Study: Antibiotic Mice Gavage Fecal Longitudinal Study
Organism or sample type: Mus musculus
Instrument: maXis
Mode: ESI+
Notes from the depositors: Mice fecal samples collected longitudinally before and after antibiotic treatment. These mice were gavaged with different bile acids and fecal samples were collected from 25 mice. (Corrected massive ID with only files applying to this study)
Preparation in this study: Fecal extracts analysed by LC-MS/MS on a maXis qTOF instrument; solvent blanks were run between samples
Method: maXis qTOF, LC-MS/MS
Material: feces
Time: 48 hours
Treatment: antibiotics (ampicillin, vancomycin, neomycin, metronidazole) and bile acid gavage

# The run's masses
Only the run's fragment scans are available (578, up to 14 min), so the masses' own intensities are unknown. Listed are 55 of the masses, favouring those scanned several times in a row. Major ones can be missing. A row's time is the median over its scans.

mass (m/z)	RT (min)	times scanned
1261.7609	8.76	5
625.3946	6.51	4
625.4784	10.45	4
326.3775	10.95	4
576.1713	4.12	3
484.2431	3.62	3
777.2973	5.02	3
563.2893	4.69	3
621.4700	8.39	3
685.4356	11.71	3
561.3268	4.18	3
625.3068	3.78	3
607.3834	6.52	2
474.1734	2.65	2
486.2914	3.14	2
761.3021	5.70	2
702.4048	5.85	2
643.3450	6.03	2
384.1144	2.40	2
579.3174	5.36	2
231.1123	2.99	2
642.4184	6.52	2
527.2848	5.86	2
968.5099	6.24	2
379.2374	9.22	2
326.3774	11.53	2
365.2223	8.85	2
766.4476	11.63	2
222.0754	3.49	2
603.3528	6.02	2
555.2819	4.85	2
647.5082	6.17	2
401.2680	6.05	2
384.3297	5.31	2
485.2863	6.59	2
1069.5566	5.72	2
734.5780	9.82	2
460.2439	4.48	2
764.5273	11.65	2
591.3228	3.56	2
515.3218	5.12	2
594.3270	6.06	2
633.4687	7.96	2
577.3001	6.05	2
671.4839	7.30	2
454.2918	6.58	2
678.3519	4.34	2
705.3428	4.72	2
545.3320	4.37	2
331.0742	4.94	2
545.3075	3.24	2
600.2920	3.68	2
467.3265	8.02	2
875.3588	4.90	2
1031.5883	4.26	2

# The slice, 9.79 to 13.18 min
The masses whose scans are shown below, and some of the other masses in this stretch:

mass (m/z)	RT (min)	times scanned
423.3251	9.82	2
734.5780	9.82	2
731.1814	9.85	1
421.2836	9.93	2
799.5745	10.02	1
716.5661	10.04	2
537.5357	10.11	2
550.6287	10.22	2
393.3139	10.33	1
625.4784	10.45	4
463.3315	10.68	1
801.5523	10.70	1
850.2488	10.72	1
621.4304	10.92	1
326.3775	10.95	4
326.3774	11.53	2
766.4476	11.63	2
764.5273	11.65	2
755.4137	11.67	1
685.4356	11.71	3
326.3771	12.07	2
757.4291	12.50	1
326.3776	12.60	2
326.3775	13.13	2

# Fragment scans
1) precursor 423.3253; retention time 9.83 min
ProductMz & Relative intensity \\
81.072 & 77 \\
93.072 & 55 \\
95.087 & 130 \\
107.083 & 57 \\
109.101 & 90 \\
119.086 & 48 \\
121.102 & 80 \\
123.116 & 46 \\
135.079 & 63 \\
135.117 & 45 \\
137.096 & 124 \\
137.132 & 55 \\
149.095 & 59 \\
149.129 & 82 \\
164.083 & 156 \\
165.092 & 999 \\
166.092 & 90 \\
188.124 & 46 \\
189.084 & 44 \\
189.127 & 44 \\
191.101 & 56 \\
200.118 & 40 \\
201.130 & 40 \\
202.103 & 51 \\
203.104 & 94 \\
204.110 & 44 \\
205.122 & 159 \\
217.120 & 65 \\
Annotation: The ion is C29H43O2+. This scan alone may not settle the call.

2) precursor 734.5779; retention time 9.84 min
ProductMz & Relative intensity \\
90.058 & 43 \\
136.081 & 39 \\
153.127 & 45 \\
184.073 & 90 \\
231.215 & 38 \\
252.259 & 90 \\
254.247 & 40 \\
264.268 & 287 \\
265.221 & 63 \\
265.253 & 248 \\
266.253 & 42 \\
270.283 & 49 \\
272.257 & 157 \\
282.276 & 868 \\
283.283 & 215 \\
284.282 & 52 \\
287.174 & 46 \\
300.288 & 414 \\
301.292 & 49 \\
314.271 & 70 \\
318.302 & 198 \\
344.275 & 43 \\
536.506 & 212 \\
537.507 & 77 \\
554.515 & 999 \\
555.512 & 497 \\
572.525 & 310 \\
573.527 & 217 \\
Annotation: C40H80NO10+; most likely C40H79NO10 as [M+H]+. No structure assigned. Confidence 0.94. Class: Sphingolipids.
Annotated peaks:
  572.525 C34H70NO5+ (C6H10O5 lost)
  555.512 C38H67O2+
  554.515 C34H68NO4+ (C6H12O6 lost)
  300.288 C18H38NO2+
  272.257 C16H34NO2+
  265.253 C18H33O+
  264.268 C18H34N+
  254.247 C16H32NO+
  153.127 C10H17O+

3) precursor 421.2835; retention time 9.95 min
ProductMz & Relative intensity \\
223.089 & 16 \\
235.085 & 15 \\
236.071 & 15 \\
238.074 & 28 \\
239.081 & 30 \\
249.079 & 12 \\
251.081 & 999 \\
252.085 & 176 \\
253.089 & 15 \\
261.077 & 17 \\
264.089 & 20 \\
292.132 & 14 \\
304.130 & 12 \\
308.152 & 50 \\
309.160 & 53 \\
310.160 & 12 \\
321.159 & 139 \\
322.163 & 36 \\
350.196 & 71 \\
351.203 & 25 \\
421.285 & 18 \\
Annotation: C27H37N2O2+; most likely C27H36N2O2 as [M+H]+. No structure assigned. Confidence 0.99. Class: Anthracenes.
Annotated peaks:
  421.285 C27H37N2O2+ (precursor)
  321.159 C20H21N2O2+ (C7H16 lost)
  309.160 C19H21N2O2+ (C8H16 lost)
  251.081 C15H11N2O2+ (C12H26 lost)
Candidates for C27H36N2O2 [M+H]+, with the chance of each:
  10% 1-(2-ethylhexylamino)-4-(pentylamino)anthracene-9,10-dione, CCCCCNc1ccc(NCC(CC)CCCC)c2c1C(=O)c1ccccc1C2=O
  9% CCCCCCCCNc1ccc(NCCCCC)c2c1C(=O)c1ccccc1C2=O (in silico)
  9% CCCCC(CC)CNc1ccc(NCCC(C)C)c2c1C(=O)c1ccccc1C2=O
  72% other

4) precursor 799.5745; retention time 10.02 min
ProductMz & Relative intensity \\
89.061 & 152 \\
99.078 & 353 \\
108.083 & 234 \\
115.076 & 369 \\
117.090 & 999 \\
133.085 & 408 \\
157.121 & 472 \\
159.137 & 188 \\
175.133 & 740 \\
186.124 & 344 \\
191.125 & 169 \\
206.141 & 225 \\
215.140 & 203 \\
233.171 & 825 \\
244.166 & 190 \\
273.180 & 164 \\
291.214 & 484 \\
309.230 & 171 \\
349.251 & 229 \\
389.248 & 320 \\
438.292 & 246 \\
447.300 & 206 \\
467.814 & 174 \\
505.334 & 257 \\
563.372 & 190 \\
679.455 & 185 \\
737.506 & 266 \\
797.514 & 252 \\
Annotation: By mass alone: 115.076 C6H11O2+.

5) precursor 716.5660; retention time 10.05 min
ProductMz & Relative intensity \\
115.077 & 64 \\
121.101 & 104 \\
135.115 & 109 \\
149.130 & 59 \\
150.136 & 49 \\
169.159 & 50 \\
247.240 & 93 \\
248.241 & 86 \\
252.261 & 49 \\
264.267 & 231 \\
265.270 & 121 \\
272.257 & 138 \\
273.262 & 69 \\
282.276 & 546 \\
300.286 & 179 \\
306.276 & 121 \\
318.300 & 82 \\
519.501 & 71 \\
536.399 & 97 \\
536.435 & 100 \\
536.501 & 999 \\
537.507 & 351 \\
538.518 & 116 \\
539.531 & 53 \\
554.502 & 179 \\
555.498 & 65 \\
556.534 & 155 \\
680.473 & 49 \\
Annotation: C40H78NO9+; most likely C40H77NO9 as [M+H]+. No structure assigned. Confidence 0.96.
Annotated peaks:
  555.498 C34H67O5+ (C6H11NO4 lost)
  554.502 C38H66O2+•
  538.518 C34H68NO3+ (C6H10O6 lost)
  536.501 C34H66NO3+ (C6H12O6 lost)
  318.300 C18H40NO3+
  272.257 C16H34NO2+
  264.267 C18H34N+
  247.240 C18H31+
  169.159 C11H21O+
  121.101 C9H13+

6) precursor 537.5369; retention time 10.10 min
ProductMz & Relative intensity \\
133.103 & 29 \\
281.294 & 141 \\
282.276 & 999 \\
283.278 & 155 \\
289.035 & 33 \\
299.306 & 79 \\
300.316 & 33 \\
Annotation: The ion is C34H69N2O2+. This scan alone may not settle the call. Much of the strong signal is not assigned to this ion.

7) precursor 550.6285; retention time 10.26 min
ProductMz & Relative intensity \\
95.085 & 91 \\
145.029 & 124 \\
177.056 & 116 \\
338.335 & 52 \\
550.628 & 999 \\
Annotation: Ion formula probably C38H80N+.

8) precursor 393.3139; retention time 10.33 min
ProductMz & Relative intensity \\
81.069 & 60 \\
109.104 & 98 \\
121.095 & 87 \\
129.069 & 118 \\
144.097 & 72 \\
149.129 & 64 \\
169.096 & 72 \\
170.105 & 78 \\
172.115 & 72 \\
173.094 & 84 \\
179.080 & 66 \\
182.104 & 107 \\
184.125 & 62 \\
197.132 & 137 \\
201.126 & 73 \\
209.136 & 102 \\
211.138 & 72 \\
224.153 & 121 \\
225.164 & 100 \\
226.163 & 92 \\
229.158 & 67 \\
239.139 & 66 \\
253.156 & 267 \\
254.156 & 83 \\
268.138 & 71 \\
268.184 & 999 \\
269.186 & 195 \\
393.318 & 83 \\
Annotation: Ion formula probably C28H41O+. This scan alone may not settle the call.

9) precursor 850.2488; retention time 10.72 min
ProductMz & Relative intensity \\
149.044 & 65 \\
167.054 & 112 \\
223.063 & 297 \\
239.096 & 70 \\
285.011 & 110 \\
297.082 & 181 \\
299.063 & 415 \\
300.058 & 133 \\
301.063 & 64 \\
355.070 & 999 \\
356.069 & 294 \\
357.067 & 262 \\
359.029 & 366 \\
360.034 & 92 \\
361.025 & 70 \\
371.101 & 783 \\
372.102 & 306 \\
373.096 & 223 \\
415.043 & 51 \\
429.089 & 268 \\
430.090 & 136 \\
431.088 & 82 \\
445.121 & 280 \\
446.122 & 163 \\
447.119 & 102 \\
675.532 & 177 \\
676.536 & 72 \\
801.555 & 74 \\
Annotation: Likely siloxane background ion. Confidence 0.95.

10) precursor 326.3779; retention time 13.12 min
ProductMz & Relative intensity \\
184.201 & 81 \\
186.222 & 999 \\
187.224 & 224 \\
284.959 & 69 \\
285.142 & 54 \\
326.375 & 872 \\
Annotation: Tentative formulas, best first: C22H48N+, score 0.50.

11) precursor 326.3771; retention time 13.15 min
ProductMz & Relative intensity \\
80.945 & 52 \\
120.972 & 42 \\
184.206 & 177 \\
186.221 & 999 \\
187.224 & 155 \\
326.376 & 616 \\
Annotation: The ion is C22H48N+. Confidence 1.00.
Annotated peaks:
  326.376 C22H48N+ (precursor)
  186.221 C12H28N+ (C10H20 lost)
  184.206 C12H26N+ (C10H22 lost)

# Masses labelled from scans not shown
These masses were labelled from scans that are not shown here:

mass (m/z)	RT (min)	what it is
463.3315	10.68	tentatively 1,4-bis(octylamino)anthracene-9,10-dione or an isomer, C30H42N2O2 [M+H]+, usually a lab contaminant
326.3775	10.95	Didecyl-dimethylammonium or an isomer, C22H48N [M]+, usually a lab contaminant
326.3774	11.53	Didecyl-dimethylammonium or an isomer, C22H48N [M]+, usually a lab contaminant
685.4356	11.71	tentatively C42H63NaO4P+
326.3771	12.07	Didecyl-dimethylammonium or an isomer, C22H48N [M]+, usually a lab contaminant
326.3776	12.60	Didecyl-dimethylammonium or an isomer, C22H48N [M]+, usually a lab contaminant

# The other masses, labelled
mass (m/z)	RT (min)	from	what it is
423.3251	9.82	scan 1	probably C29H43O2+
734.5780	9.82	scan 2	probably C40H79NO10 [M+H]+
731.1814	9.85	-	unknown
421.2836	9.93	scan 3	probably C27H36N2O2 [M+H]+
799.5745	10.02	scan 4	unknown
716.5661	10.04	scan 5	probably C40H77NO9 [M+H]+
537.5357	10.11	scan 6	probably C34H69N2O2+ (the spectrum may be mixed)
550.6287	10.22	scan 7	tentatively C38H80N+
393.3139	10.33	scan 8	tentatively C28H41O+
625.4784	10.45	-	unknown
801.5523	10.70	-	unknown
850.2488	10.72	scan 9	probably a siloxane background ion
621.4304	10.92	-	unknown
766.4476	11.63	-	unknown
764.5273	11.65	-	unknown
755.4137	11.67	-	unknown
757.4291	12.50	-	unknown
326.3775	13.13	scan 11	C22H48N+